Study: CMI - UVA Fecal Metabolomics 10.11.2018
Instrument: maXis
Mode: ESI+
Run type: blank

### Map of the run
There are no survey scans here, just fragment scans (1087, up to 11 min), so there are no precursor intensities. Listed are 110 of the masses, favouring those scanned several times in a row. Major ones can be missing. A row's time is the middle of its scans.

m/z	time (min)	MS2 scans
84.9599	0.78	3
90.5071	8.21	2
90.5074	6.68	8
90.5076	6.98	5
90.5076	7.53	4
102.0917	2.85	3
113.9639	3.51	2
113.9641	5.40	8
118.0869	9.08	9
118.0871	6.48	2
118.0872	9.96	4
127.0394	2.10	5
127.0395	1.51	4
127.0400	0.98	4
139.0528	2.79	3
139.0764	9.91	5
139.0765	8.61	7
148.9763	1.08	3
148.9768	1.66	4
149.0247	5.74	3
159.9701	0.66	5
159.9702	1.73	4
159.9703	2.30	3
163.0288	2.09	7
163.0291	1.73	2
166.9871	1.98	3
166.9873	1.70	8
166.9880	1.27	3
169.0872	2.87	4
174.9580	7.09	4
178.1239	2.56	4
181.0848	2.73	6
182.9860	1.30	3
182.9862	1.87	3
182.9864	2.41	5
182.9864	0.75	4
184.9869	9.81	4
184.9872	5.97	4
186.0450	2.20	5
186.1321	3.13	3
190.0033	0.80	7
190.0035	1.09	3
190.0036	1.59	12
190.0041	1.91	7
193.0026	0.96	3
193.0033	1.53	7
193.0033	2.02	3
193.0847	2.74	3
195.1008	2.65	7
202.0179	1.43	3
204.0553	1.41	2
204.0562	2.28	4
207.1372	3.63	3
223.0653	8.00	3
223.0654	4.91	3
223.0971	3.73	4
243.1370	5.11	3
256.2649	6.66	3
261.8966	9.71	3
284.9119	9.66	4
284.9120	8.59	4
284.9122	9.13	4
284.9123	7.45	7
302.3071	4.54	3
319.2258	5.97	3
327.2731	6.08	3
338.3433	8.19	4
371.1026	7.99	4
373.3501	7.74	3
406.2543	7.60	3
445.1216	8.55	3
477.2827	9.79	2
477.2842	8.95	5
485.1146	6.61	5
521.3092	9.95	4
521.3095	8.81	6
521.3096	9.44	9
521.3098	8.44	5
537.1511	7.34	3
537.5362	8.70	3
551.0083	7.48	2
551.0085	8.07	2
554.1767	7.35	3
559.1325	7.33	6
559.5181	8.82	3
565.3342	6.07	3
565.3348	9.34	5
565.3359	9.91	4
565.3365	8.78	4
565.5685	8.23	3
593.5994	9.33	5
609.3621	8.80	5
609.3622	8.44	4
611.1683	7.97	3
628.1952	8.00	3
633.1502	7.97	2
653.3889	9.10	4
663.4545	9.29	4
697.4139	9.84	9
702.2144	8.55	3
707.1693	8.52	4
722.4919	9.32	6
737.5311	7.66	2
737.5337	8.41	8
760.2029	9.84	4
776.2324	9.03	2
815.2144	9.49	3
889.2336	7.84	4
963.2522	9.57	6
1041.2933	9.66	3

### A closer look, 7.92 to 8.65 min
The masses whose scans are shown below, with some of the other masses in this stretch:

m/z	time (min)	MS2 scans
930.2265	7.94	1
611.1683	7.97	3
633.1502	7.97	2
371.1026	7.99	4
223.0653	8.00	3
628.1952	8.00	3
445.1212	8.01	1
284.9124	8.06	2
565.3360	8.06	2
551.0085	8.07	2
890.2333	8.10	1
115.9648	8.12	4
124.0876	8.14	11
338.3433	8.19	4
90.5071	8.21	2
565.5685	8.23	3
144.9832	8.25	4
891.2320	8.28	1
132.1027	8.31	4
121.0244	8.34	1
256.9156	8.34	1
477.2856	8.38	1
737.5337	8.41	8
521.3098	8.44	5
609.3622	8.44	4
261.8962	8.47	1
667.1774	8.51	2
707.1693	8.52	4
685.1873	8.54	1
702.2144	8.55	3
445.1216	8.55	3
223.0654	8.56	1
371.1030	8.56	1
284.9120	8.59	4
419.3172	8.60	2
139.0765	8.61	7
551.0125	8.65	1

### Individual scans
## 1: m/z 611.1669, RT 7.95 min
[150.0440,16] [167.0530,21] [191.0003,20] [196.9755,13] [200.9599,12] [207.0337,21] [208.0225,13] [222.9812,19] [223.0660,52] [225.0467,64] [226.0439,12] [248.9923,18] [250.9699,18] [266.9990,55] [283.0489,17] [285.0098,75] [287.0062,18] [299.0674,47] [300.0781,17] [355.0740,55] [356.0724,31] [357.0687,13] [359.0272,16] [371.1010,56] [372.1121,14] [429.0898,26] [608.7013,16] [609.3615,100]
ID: Reads as siloxane background ion.

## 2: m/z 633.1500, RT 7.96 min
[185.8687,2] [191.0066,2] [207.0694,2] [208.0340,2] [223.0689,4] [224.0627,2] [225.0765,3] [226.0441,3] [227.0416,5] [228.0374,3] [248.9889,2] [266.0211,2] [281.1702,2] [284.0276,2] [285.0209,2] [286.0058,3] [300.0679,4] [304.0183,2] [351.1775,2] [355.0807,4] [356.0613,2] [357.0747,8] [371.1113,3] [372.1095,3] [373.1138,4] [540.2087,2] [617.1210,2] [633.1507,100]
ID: Ion formula probably C33H31Cl2N4O3S+. This scan alone may not settle the call.
Peak assignments: m/z 208.0340 C14H8S+• | m/z 224.0627 C7H15ClN3OS+ | m/z 540.2087 C32H31ClN3O3+ (CClNS lost) | m/z 617.1210 C32H27Cl2N4O3S+ (CH4 lost) | m/z 633.1507 precursor

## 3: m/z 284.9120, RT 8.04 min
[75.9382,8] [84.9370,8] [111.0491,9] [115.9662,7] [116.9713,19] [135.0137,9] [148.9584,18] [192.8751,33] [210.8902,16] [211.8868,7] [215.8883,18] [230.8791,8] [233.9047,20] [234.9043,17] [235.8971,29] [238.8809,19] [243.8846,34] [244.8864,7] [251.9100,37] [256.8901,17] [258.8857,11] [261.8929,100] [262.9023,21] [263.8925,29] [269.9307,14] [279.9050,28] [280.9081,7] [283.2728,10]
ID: Reads as inorganic or metal-containing ion. This scan alone may not settle the call.

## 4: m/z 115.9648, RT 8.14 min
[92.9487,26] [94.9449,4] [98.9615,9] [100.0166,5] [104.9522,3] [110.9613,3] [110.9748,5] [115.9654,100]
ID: Reads as inorganic or metal-containing ion.

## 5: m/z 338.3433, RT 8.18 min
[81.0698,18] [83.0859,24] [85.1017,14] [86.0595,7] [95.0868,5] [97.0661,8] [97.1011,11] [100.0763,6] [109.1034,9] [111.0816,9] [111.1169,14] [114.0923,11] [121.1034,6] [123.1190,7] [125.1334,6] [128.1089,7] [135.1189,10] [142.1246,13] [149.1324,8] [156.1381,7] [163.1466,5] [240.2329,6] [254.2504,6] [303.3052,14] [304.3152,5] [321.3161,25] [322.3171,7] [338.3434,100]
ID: Ion C22H44NO+, likely [M+H]+ of C22H43NO; structure open.
Peak assignments: m/z 81.0698 C6H9+ | m/z 83.0859 C6H11+ | m/z 85.1017 C6H13+ | m/z 86.0595 C4H8NO+ | m/z 95.0868 C7H11+ | m/z 97.0661 C6H9O+ | m/z 97.1011 C7H13+ | m/z 100.0763 C5H10NO+ | m/z 111.0816 C7H11O+ | m/z 111.1169 C8H15+ | m/z 114.0923 C6H12NO+ | m/z 125.1334 C9H17+ | m/z 149.1324 C11H17+ | m/z 156.1381 C9H18NO+ | m/z 240.2329 C15H30NO+ (C7H14 lost) | m/z 303.3052 C22H39+ (H2O + NH3 lost) | m/z 321.3161 C22H41O+ (NH3 lost) | m/z 338.3434 precursor

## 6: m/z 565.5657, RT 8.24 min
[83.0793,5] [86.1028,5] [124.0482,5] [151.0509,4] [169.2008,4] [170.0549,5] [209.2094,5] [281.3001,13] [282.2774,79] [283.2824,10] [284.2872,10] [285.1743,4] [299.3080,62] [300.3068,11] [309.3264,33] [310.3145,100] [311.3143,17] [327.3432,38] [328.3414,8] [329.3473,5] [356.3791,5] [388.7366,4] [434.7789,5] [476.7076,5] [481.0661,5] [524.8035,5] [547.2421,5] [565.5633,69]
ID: The ion is C36H73N2O2+. This scan alone may not settle the call.

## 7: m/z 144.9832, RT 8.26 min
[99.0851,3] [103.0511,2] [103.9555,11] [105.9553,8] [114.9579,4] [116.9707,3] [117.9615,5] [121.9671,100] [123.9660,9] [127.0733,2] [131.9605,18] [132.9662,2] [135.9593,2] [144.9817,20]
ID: Reads as inorganic or metal-containing ion.

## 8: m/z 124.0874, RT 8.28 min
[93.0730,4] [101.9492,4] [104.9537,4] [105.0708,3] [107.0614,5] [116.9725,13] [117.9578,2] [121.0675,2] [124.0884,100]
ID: The ion is C6H10N3+. This scan alone may not settle the call.

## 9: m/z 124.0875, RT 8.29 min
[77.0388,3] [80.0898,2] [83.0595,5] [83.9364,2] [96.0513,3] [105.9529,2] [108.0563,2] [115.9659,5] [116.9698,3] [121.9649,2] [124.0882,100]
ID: Ion formula probably C6H10N3+.

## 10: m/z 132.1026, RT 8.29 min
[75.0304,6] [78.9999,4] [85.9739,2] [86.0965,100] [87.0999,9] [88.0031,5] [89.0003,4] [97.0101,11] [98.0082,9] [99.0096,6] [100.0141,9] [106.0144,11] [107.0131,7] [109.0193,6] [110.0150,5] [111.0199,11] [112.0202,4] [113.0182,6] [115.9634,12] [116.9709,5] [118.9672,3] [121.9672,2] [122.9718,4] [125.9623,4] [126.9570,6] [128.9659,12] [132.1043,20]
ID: [M+H]+ of C6H13NO2; a weak lead is Leucine, CC(C)CC(N)C(=O)O or something close to it. Class: Carboxylic acids and derivatives. This scan alone may not settle the call.
Peak assignments: m/z 86.0965 C5H12N+ (CH2O2 lost)

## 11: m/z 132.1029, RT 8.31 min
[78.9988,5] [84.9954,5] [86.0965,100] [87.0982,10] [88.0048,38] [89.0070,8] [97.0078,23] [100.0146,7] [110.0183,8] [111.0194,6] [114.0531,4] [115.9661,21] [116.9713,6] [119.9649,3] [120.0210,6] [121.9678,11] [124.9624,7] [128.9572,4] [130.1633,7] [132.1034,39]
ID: [M+H]+ of C6H13NO2; a weak lead is Leucine, CC(C)CC(N)C(=O)O or something close to it. Class: Carboxylic acids and derivatives.
Peak assignments: m/z 86.0965 C5H12N+ (CH2O2 lost) | m/z 132.1034 precursor

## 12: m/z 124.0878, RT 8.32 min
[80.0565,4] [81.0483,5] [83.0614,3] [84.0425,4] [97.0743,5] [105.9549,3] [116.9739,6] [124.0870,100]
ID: The ion is C6H10N3+. This scan alone may not settle the call.

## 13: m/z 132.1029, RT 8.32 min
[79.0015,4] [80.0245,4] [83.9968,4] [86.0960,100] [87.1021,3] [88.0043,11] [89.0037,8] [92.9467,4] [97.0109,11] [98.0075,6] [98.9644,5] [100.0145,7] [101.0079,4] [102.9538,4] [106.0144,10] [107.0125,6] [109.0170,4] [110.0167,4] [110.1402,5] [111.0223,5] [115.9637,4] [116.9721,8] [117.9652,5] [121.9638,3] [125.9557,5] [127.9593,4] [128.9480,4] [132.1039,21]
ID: [M+H]+ of C6H13NO2; a weak lead is Leucine, CC(C)CC(N)C(=O)O or something close to it. This scan alone may not settle the call.
Peak assignments: m/z 86.0960 C5H12N+ (CH2O2 lost)

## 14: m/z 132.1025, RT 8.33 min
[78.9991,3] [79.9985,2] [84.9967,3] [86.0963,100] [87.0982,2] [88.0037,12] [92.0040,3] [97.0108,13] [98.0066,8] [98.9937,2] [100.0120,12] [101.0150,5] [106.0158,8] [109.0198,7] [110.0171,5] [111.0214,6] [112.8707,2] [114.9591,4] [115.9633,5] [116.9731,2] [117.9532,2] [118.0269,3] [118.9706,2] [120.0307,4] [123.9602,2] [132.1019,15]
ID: [M+H]+ of C6H13NO2; a weak lead is Leucine, CC(C)CC(N)C(=O)O or something close to it. This scan alone may not settle the call.
Peak assignments: m/z 86.0963 C5H12N+ (CH2O2 lost) | m/z 132.1019 precursor

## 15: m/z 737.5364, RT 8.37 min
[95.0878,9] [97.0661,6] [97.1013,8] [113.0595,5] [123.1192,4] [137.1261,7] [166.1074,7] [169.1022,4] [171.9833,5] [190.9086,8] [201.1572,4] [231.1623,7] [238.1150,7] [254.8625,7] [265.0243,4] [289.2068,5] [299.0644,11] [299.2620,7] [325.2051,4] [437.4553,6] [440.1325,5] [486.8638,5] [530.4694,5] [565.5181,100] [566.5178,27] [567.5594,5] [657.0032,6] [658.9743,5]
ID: Ion C39H78O10P+, likely [M+H]+ of C39H77O10P; structure open.
Peak assignments: m/z 97.0661 C6H9O+ | m/z 97.1013 C7H13+ | m/z 113.0595 C6H9O2+ | m/z 169.1022 C13H13+ | m/z 565.5181 C36H69O4+

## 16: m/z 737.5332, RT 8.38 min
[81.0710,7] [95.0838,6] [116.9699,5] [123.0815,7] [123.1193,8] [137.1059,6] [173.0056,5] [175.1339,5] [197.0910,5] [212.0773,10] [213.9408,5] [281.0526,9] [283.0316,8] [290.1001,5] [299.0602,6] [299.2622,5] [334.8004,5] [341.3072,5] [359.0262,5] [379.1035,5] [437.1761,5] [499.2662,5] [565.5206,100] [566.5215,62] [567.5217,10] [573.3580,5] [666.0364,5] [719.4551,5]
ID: Ion C39H78O10P+, likely [M+H]+ of C39H77O10P; structure open.
Peak assignments: m/z 81.0710 C6H9+ | m/z 123.0815 C8H11O+ | m/z 175.1339 C9H19O3+ | m/z 341.3072 C21H41O3+ | m/z 499.2662 C22H44O10P+ | m/z 565.5206 C36H69O4+

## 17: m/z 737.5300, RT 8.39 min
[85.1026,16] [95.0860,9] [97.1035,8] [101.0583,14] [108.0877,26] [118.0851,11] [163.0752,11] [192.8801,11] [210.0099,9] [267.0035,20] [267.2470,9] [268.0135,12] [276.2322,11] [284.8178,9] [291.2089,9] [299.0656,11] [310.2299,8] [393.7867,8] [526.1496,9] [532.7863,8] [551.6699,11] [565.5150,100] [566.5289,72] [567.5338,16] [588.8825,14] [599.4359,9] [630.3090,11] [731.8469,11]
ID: Ion formula probably C39H78O10P+.

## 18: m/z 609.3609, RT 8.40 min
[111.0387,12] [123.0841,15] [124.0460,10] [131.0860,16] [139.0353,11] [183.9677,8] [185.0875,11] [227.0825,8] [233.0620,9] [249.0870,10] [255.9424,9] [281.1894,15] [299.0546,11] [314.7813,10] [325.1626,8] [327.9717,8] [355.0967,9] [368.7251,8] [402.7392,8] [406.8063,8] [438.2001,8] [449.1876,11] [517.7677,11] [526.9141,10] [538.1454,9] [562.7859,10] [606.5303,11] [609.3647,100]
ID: No confident match or formula.

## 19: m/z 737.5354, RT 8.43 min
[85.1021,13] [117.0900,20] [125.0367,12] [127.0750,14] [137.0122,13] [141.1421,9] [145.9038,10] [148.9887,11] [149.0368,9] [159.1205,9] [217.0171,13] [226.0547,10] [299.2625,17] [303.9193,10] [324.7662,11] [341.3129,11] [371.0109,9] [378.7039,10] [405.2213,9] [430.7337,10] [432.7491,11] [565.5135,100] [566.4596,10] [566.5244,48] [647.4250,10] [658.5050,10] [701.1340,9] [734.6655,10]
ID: Ion formula probably C39H78O10P+.
Peak assignments: m/z 85.1021 C6H13+ | m/z 117.0900 C6H13O2+ | m/z 125.0367 C3H10O3P+ | m/z 127.0750 C7H11O2+ | m/z 149.0368 C5H10O3P+

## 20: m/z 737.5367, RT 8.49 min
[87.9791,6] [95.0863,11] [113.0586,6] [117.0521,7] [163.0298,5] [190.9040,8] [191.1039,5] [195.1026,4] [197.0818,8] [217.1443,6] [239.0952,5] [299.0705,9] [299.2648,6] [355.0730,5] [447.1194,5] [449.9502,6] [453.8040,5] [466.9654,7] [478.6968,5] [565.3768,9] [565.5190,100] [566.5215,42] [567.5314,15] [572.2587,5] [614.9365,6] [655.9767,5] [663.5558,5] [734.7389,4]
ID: Ion C39H78O10P+, likely [M+H]+ of C39H77O10P; structure open.
Peak assignments: m/z 95.0863 C7H11+ | m/z 195.1026 C11H15O3+ | m/z 197.0818 C10H13O4+ | m/z 217.1443 C11H21O4+ | m/z 565.5190 C36H69O4+

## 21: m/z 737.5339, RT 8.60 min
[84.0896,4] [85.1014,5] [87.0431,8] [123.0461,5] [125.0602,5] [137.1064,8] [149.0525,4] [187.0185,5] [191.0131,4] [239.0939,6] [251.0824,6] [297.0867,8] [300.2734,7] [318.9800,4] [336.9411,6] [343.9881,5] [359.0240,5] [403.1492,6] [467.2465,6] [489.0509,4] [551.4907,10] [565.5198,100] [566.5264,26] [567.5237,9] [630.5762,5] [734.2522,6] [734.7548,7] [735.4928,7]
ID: Ion C39H78O10P+, likely [M+H]+ of C39H77O10P; structure open.
Peak assignments: m/z 85.1014 C6H13+ | m/z 87.0431 C4H7O2+ | m/z 125.0602 C7H9O2+ | m/z 251.0824 C13H16O3P+ | m/z 565.5198 C36H69O4+

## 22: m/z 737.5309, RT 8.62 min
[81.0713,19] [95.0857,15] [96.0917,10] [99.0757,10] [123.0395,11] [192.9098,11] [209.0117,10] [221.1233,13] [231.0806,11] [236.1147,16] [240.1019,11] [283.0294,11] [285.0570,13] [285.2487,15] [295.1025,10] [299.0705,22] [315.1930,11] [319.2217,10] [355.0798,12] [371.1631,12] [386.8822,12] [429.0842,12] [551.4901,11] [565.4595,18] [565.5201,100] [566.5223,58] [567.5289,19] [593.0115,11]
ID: Ion C39H78O10P+, likely [M+H]+ of C39H77O10P; structure open. This scan alone may not settle the call.
Peak assignments: m/z 95.0857 C7H11+ | m/z 231.0806 C17H11O+ | m/z 315.1930 C13H32O6P+ | m/z 565.4595 C31H66O6P+ | m/z 565.5201 C36H69O4+

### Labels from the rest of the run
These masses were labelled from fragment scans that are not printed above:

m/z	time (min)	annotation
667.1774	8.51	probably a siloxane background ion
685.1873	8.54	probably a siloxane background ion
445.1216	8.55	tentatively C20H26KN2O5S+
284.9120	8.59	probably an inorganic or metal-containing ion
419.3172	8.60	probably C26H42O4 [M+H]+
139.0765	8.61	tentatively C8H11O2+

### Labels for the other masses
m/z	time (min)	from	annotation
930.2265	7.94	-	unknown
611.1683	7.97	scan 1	probably a siloxane background ion
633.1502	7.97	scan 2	tentatively C33H31Cl2N4O3S+
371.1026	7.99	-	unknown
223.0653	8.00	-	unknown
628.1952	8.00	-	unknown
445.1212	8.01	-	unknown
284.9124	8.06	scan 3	probably an inorganic or metal-containing ion
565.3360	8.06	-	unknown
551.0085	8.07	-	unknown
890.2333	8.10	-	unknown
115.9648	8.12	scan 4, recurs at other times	probably an inorganic or metal-containing ion (perhaps background, or a peak's tail)
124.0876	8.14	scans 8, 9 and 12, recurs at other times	probably C6H10N3+ (perhaps background, or a peak's tail)
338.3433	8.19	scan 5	probably C22H43NO [M+H]+
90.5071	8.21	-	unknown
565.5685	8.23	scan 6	probably C36H73N2O2+
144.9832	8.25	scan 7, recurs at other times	probably an inorganic or metal-containing ion (perhaps background, or a peak's tail)
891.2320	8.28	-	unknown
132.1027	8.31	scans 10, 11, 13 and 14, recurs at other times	tentatively Leucine or an isomer, C6H13NO2 [M+H]+ (perhaps background, or a peak's tail)
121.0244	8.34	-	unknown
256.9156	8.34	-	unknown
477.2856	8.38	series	likely a PEG-type polymer or detergent, one of a series with steps of C2H4O
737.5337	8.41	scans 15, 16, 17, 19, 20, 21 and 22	probably C39H77O10P [M+H]+
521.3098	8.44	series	likely a PEG-type polymer or detergent, one of a series with steps of C2H4O
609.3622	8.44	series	likely a PEG-type polymer or detergent, one of a series with steps of C2H4O
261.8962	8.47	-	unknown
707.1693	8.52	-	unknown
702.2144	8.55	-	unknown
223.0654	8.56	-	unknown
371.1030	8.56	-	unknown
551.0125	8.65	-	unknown